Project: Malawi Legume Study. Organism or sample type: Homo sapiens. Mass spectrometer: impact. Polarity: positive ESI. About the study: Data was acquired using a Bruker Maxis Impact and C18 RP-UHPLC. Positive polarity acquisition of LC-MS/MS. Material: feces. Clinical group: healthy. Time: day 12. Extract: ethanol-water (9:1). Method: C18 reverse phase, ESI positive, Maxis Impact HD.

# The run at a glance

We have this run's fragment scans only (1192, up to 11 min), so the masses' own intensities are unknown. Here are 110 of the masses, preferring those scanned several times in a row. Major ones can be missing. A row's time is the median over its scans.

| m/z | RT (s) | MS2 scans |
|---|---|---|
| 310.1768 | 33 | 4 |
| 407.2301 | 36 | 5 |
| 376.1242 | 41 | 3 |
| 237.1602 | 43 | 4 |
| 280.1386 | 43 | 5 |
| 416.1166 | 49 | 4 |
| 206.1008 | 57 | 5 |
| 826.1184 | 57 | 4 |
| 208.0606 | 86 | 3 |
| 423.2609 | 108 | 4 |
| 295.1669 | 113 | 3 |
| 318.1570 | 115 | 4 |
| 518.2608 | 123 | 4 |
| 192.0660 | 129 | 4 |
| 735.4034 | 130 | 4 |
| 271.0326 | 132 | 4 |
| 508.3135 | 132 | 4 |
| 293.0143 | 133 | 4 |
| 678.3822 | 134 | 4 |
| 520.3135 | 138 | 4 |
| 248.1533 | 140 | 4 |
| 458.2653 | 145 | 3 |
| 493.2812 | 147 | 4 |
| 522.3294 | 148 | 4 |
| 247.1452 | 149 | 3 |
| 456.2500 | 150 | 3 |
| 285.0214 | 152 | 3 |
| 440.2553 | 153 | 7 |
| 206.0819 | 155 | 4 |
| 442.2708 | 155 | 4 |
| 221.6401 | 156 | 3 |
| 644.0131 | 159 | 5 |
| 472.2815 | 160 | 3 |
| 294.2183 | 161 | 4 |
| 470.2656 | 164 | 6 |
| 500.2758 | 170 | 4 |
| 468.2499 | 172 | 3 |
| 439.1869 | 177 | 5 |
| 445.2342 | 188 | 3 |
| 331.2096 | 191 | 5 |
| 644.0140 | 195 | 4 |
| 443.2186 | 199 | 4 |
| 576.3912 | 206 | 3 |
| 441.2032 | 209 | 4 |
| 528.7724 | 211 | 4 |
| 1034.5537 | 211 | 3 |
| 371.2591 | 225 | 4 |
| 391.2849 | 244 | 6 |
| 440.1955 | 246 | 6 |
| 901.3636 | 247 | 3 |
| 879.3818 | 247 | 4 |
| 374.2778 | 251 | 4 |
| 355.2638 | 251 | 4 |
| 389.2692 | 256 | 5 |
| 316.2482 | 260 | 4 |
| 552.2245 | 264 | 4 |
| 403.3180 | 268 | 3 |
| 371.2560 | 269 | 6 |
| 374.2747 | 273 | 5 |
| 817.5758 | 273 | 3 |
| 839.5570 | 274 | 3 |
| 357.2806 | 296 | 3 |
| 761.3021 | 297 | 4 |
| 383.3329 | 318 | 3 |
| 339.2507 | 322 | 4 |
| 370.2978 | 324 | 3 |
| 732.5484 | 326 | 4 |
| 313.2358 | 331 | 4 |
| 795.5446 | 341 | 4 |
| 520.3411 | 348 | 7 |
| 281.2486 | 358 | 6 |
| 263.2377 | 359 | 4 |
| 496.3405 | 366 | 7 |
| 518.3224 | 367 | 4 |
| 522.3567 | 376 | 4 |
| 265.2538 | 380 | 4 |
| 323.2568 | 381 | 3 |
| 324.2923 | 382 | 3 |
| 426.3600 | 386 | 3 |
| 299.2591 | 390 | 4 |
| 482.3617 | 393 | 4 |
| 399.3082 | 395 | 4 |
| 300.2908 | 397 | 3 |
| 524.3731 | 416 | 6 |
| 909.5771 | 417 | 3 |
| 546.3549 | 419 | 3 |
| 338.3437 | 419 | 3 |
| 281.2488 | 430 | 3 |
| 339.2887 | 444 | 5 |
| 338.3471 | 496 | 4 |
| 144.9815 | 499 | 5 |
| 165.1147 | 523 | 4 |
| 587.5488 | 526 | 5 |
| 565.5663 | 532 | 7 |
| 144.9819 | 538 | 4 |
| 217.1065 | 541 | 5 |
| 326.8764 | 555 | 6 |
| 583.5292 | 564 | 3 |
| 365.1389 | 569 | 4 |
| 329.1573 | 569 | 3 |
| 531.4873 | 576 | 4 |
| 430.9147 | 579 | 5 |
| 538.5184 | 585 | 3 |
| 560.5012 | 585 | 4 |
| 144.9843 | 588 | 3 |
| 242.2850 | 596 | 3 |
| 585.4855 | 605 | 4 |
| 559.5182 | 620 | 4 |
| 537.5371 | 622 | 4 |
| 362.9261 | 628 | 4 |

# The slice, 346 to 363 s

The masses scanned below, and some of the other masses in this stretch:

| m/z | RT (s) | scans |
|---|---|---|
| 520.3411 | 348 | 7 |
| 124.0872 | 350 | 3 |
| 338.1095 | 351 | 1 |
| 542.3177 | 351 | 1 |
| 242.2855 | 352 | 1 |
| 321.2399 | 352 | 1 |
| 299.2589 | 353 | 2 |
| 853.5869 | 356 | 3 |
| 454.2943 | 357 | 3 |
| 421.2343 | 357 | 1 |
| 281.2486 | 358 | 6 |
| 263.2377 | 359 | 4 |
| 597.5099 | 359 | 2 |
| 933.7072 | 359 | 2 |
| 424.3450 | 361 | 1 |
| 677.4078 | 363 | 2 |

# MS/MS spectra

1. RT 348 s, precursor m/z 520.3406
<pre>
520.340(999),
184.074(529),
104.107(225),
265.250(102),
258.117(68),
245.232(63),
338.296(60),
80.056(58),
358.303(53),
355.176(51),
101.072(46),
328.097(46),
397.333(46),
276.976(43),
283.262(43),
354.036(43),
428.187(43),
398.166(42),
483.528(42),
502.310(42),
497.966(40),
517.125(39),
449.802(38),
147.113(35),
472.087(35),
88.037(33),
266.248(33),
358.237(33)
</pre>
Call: [M+H]+ of LPC 18:2, C26H50NO7P (rule-based lipid annotation). Double-bond position and branching are not determined.
Peaks: 520.340: C26H51NO7P+ precursor | 397.333: C24H45O4+ loss of C2H6NO3P | 358.237: C15H37NO6P+ loss of C11H14O | 283.262: C18H35O2+ | 266.248: C17H32NO+ | 265.250: C18H33O+ | 104.107: C5H14NO+

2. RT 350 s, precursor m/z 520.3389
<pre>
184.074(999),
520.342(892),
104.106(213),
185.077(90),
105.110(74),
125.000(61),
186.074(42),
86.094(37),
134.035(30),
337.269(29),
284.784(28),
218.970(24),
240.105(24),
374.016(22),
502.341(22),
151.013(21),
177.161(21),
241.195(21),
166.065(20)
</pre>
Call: Ion C26H51NO7P+, likely [M+H]+ of C26H50NO7P; structure open.
Peaks: 520.342: C26H51NO7P+ precursor | 186.074: C8H12NO4+ | 184.074: C5H15NO4P+ | 125.000: C2H6O4P+ | 104.106: C5H14NO+

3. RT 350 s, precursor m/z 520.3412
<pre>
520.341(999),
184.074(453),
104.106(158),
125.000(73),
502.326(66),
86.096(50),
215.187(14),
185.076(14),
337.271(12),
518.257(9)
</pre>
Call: Fragments are those of a lysophosphatidylcholine. Mass fits LPC 18:2, C26H50NO7P, as [M+H]+.
Peaks: 520.341: C26H51NO7P+ precursor | 502.326: C26H49NO6P+ loss of H2O | 125.000: C2H6O4P+ | 104.106: C5H14NO+ | 86.096: C5H12N+

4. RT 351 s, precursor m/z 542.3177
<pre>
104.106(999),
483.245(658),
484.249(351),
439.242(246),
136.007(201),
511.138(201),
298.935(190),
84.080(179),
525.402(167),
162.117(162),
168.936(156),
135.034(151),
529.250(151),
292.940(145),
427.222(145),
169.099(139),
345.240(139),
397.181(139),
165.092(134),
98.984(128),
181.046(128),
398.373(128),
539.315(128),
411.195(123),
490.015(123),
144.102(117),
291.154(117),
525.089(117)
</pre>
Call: A weak lead: LPC 18:2, C26H50NO7P, [M+Na]+. This scan alone may not settle the call.
Peaks: 484.249: C22H40NNaO7P+ loss of C4H10 | 483.245: C23H41NaO7P+ loss of C3H9N | 427.222: C20H37NaO6P+ loss of C6H13NO | 411.195: C19H33NaO6P+ loss of C7H17NO | 345.240: C20H34NaO3+ loss of C6H16NO4P | 181.046: C7H10NaO4+ | 165.092: C10H13O2+ | 144.102: C7H14NO2+ | 104.106: C5H14NO+ | 84.080: C5H10N+

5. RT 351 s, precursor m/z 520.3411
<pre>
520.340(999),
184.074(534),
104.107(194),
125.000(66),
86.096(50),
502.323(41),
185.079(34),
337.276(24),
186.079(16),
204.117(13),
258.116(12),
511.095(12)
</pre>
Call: Lipid: LPC 18:2 (C26H50NO7P, [M+H]+).
Peaks: 520.340: C26H51NO7P+ precursor | 337.276: C21H37O3+ loss of C5H14NO4P | 125.000: C2H6O4P+ | 104.107: C5H14NO+ | 86.096: C5H12N+

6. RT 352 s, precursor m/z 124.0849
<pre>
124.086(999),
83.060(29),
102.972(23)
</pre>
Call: Ion formula probably C6H10N3+.
Peaks: 124.086: C6H10N3+ precursor | 83.060: C4H7N2+ loss of C2H3N

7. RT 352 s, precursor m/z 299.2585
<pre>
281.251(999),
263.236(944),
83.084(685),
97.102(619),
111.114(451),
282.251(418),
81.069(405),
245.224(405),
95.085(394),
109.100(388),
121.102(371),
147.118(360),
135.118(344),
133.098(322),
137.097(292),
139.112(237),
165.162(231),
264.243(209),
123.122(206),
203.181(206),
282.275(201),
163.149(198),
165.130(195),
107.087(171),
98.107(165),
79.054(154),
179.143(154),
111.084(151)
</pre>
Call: Composition C18H35O3+; not identified further.
Peaks: 263.236: C18H31O+ loss of 2 H2O | 245.224: C18H29+ loss of 3 H2O | 203.181: C15H23+ | 165.162: C12H21+ loss of C6H14O3 | 163.149: C12H19+ | 147.118: C11H15+ | 139.112: C9H15O+ loss of C9H20O2 | 137.097: C9H13O+ | 135.118: C10H15+ | 121.102: C9H13+ | 109.100: C8H13+ loss of C10H22O3 | 107.087: C8H11+ | 97.102: C7H13+ | 95.085: C7H11+ | 81.069: C6H9+ | 79.054: C6H7+

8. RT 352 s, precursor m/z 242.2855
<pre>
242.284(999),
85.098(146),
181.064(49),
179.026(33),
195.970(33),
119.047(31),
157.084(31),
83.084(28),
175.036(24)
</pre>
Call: Ion formula probably C16H36N+.

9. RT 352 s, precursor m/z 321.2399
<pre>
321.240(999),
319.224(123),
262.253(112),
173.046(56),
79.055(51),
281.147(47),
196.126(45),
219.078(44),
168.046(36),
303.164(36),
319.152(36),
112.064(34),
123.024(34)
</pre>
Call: Ion formula probably C20H33O3+. This scan alone may not settle the call.

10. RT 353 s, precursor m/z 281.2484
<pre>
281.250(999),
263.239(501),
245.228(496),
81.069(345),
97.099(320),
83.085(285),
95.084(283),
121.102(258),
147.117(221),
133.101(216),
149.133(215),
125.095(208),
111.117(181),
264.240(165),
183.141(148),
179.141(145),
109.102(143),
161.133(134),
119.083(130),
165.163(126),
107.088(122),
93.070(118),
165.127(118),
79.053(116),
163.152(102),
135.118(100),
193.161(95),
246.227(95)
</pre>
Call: Composition C18H33O2+; not identified further. Class: Fatty Acyls.
Peaks: 281.250: C18H33O2+ precursor | 263.239: C18H31O+ loss of H2O | 245.228: C18H29+ loss of 2 H2O | 179.141: C12H19O+ loss of C6H14O | 165.163: C12H21+ loss of C6H12O2 | 165.127: C11H17O+ loss of C7H16O | 149.133: C11H17+ loss of C7H16O2 | 147.117: C11H15+ | 135.118: C10H15+ loss of C8H18O2 | 133.101: C10H13+ | 125.095: C8H13O+ loss of C10H20O | 121.102: C9H13+ loss of C9H20O2 | 111.117: C8H15+ loss of C10H18O2 | 109.102: C8H13+ loss of C10H20O2 | 95.084: C7H11+ loss of C11H22O2 | 93.070: C7H9+ loss of C11H24O2 | 83.085: C6H11+ loss of C12H22O2 | 81.069: C6H9+ | 79.053: C6H7+

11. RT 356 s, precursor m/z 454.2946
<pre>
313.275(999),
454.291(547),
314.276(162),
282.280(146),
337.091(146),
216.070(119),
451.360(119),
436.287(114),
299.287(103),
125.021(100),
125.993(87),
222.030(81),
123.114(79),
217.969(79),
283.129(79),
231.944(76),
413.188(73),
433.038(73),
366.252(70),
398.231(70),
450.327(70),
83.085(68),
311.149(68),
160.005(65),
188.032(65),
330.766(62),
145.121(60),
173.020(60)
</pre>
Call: Level 3: LPE 16:0 | C21H44NO7P | [M+H]+.
Peaks: 454.291: C21H45NO7P+ precursor | 436.287: C21H43NO6P+ loss of H2O | 398.231: C17H37NO7P+ loss of C4H8 | 313.275: C19H37O3+ loss of C2H8NO4P | 283.129: C11H24O6P+ loss of C10H21NO | 282.280: C18H36NO+ loss of C3H9O6P | 188.032: C3H11NO6P+ | 173.020: C3H10O6P+ | 145.121: C8H17O2+ | 83.085: C6H11+

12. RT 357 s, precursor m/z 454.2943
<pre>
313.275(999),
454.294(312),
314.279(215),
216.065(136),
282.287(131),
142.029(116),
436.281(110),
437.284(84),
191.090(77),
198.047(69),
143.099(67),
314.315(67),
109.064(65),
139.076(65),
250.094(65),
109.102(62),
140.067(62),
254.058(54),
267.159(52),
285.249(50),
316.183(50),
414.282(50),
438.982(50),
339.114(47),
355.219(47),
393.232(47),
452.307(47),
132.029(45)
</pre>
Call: Level 3: LPE 16:0 | C21H44NO7P | [M+H]+. Branching and the place of the chain on the backbone are not determined.
Peaks: 454.294: C21H45NO7P+ precursor | 436.281: C21H43NO6P+ loss of H2O | 313.275: C19H37O3+ loss of C2H8NO4P | 139.076: C8H11O2+ | 132.029: C4H6NO4+ | 109.102: C8H13+ | 109.064: C7H9O+

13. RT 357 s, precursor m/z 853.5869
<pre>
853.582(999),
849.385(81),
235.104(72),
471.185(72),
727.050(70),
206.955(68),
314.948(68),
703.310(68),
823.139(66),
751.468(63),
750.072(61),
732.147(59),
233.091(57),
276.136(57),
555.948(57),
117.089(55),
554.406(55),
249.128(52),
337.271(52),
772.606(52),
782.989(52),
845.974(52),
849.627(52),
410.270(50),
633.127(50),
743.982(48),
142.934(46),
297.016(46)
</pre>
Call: Composition C42H86NaO15+; not identified further. Another ion of the same compound would help confirm this.

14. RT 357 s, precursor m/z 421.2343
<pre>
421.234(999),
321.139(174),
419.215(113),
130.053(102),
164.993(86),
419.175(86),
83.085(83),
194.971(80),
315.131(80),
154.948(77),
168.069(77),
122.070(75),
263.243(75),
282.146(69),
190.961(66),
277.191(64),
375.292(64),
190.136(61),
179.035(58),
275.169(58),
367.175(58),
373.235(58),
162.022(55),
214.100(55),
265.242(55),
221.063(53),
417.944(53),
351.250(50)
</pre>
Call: Composition C18H39NaO7P+; not identified further. This scan alone may not settle the call.

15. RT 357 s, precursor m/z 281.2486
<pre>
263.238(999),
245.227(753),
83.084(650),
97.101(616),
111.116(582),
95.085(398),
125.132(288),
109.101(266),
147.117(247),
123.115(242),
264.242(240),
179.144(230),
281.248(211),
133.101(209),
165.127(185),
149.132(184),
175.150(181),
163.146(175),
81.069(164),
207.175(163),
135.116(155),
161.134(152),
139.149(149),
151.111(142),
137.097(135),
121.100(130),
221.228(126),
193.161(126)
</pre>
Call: Composition C18H33O2+; not identified further. Class: Fatty Acyls.
Peaks: 281.248: C18H33O2+ precursor | 263.238: C18H31O+ loss of H2O | 245.227: C18H29+ loss of 2 H2O | 221.228: C16H29+ loss of C2H4O2 | 207.175: C14H23O+ loss of C4H10O | 179.144: C12H19O+ loss of C6H14O | 165.127: C11H17O+ loss of C7H16O | 151.111: C10H15O+ loss of C8H18O | 149.132: C11H17+ loss of C7H16O2 | 147.117: C11H15+ | 139.149: C10H19+ loss of C8H14O2 | 137.097: C9H13O+ loss of C9H20O | 135.116: C10H15+ loss of C8H18O2 | 133.101: C10H13+ | 125.132: C9H17+ loss of C9H16O2 | 123.115: C9H15+ loss of C9H18O2 | 121.100: C9H13+ loss of C9H20O2 | 111.116: C8H15+ loss of C10H18O2 | 109.101: C8H13+ loss of C10H20O2 | 97.101: C7H13+ loss of C11H20O2 | 95.085: C7H11+ loss of C11H22O2 | 83.084: C6H11+ loss of C12H22O2 | 81.069: C6H9+

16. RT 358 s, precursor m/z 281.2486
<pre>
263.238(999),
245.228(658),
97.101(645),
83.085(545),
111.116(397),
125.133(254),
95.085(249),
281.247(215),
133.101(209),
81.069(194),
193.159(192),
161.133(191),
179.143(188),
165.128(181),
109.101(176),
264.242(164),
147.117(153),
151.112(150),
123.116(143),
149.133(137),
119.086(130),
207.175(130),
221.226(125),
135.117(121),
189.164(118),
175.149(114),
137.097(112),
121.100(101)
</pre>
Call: Composition C18H33O2+; not identified further. Class: Fatty Acyls.
Peaks: 281.247: C18H33O2+ precursor | 263.238: C18H31O+ loss of H2O | 245.228: C18H29+ loss of 2 H2O | 221.226: C16H29+ loss of C2H4O2 | 207.175: C14H23O+ loss of C4H10O | 193.159: C13H21O+ loss of C5H12O | 179.143: C12H19O+ loss of C6H14O | 165.128: C11H17O+ loss of C7H16O | 151.112: C10H15O+ loss of C8H18O | 149.133: C11H17+ loss of C7H16O2 | 147.117: C11H15+ | 137.097: C9H13O+ loss of C9H20O | 135.117: C10H15+ loss of C8H18O2 | 133.101: C10H13+ | 125.133: C9H17+ loss of C9H16O2 | 123.116: C9H15+ loss of C9H18O2 | 121.100: C9H13+ loss of C9H20O2 | 119.086: C9H11+ | 111.116: C8H15+ loss of C10H18O2 | 109.101: C8H13+ loss of C10H20O2 | 97.101: C7H13+ loss of C11H20O2 | 95.085: C7H11+ loss of C11H22O2 | 83.085: C6H11+ loss of C12H22O2 | 81.069: C6H9+

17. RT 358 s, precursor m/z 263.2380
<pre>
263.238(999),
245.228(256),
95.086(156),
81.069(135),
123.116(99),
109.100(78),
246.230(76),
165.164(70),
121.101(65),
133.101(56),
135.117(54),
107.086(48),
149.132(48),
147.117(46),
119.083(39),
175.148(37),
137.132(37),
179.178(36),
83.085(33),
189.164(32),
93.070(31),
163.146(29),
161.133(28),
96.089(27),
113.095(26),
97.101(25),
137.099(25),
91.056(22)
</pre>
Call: Composition C18H31O+; not identified further. Class: Fatty Acyls.
Peaks: 263.238: C18H31O+ precursor | 245.228: C18H29+ loss of H2O | 189.164: C14H21+ loss of C4H10O | 179.178: C13H23+ loss of C5H8O | 175.148: C13H19+ loss of C5H12O | 165.164: C12H21+ loss of C6H10O | 161.133: C12H17+ loss of C6H14O | 149.132: C11H17+ loss of C7H14O | 147.117: C11H15+ loss of C7H16O | 137.132: C10H17+ loss of C8H14O | 135.117: C10H15+ loss of C8H16O | 133.101: C10H13+ loss of C8H18O | 123.116: C9H15+ loss of C9H16O | 121.101: C9H13+ loss of C9H18O | 113.095: C7H13O+ loss of C11H18 | 109.100: C8H13+ loss of C10H18O | 107.086: C8H11+ loss of C10H20O | 97.101: C7H13+ loss of C11H18O | 95.086: C7H11+ loss of C11H20O | 93.070: C7H9+ loss of C11H22O | 91.056: C7H7+ loss of C11H24O | 83.085: C6H11+ loss of C12H20O | 81.069: C6H9+ loss of C12H22O

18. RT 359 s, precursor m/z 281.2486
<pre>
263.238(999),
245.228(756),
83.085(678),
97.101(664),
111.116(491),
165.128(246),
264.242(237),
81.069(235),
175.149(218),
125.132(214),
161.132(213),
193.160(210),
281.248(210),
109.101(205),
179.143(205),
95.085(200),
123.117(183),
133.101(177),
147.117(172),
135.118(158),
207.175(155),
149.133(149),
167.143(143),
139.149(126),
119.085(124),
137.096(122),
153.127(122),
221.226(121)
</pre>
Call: Composition C18H33O2+; not identified further. Class: Fatty Acyls.
Peaks: 281.248: C18H33O2+ precursor | 263.238: C18H31O+ loss of H2O | 245.228: C18H29+ loss of 2 H2O | 221.226: C16H29+ loss of C2H4O2 | 207.175: C14H23O+ loss of C4H10O | 193.160: C13H21O+ loss of C5H12O | 179.143: C12H19O+ loss of C6H14O | 167.143: C11H19O+ loss of C7H14O | 165.128: C11H17O+ loss of C7H16O | 153.127: C10H17O+ loss of C8H16O | 149.133: C11H17+ loss of C7H16O2 | 147.117: C11H15+ | 139.149: C10H19+ loss of C8H14O2 | 137.096: C9H13O+ loss of C9H20O | 135.118: C10H15+ loss of C8H18O2 | 133.101: C10H13+ | 125.132: C9H17+ loss of C9H16O2 | 123.117: C9H15+ loss of C9H18O2 | 119.085: C9H11+ | 111.116: C8H15+ loss of C10H18O2 | 109.101: C8H13+ loss of C10H20O2 | 97.101: C7H13+ loss of C11H20O2 | 95.085: C7H11+ loss of C11H22O2 | 83.085: C6H11+ loss of C12H22O2 | 81.069: C6H9+

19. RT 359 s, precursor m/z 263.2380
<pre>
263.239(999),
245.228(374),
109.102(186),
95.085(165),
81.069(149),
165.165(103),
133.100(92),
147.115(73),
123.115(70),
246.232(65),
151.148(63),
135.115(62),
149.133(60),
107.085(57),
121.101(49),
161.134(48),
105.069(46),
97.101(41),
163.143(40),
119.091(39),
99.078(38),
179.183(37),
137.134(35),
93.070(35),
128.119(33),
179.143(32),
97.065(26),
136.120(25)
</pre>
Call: Composition C18H31O+; not identified further. Class: Fatty Acyls.
Peaks: 263.239: C18H31O+ precursor | 245.228: C18H29+ loss of H2O | 179.143: C12H19O+ loss of C6H12 | 165.165: C12H21+ loss of C6H10O | 161.134: C12H17+ loss of C6H14O | 151.148: C11H19+ loss of C7H12O | 149.133: C11H17+ loss of C7H14O | 147.115: C11H15+ loss of C7H16O | 137.134: C10H17+ loss of C8H14O | 135.115: C10H15+ loss of C8H16O | 133.100: C10H13+ loss of C8H18O | 123.115: C9H15+ loss of C9H16O | 121.101: C9H13+ loss of C9H18O | 109.102: C8H13+ loss of C10H18O | 107.085: C8H11+ loss of C10H20O | 105.069: C8H9+ loss of C10H22O | 97.101: C7H13+ loss of C11H18O | 97.065: C6H9O+ loss of C12H22 | 95.085: C7H11+ loss of C11H20O | 93.070: C7H9+ loss of C11H22O | 81.069: C6H9+ loss of C12H22O

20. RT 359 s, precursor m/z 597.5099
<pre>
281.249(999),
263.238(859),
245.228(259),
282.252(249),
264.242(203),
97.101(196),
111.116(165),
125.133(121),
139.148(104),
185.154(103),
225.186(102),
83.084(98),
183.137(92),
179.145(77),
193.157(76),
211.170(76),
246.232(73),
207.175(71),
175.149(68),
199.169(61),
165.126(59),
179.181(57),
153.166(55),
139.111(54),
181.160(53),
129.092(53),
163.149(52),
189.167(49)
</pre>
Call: Composition C36H69O6+; not identified further. Class: Fatty Acyls.
Peaks: 281.249: C18H33O2+ | 263.238: C18H31O+ | 245.228: C18H29+ | 225.186: C14H25O2+ | 211.170: C13H23O2+ | 207.175: C14H23O+ | 199.169: C12H23O2+ | 193.157: C13H21O+ | 185.154: C11H21O2+ | 183.137: C11H19O2+ | 181.160: C12H21O+ | 179.181: C13H23+ | 179.145: C12H19O+ | 175.149: C13H19+ | 165.126: C11H17O+ | 163.149: C12H19+ | 139.148: C10H19+ | 139.111: C9H15O+ | 129.092: C7H13O2+ | 125.133: C9H17+ | 111.116: C8H15+ | 97.101: C7H13+ | 83.084: C6H11+

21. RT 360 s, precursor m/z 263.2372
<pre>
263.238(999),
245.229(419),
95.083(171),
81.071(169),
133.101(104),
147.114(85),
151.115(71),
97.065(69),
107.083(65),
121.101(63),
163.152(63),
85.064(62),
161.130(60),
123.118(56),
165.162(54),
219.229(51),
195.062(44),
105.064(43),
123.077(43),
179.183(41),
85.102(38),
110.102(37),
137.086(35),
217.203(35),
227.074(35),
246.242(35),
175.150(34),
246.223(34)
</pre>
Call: Composition C18H31O+; not identified further.
Peaks: 263.238: C18H31O+ precursor | 245.229: C18H29+ loss of H2O | 175.150: C13H19+ loss of C5H12O | 133.101: C10H13+ loss of C8H18O | 123.118: C9H15+ loss of C9H16O | 121.101: C9H13+ loss of C9H18O | 97.065: C6H9O+ loss of C12H22 | 85.102: C6H13+ loss of C12H18O | 85.064: C5H9O+ loss of C13H22 | 81.071: C6H9+ loss of C12H22O

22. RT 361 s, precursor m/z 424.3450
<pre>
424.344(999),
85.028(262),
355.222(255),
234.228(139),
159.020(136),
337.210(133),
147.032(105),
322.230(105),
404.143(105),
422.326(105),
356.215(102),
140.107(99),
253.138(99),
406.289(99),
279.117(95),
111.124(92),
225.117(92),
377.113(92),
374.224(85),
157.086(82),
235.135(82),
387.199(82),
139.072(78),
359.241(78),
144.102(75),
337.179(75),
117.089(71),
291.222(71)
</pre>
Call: Ion formula probably C25H46NO4+. This scan alone may not settle the call.

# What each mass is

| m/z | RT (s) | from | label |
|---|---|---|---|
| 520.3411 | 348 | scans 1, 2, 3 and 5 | LPC 18:2, C26H50NO7P [M+H]+ |
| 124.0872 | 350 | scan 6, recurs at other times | tentatively C6H10N3+ (perhaps background, or a peak's tail) |
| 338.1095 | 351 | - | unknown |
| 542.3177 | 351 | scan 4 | tentatively LPC 18:2, C26H50NO7P [M+Na]+ |
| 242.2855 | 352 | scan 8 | tentatively C16H36N+ |
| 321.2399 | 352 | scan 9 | tentatively C20H33O3+ |
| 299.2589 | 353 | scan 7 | C18H35O3+ |
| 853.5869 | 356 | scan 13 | probably C42H86NaO15+ |
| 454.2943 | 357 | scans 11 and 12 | LPE 16:0, C21H44NO7P [M+H]+ |
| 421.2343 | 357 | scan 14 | probably C18H39NaO7P+ |
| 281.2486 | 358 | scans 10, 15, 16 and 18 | C18H33O2+ |
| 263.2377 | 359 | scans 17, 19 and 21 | C18H31O+ |
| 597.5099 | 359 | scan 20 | C36H69O6+ |
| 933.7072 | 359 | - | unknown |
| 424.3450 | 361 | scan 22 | tentatively C25H46NO4+ |
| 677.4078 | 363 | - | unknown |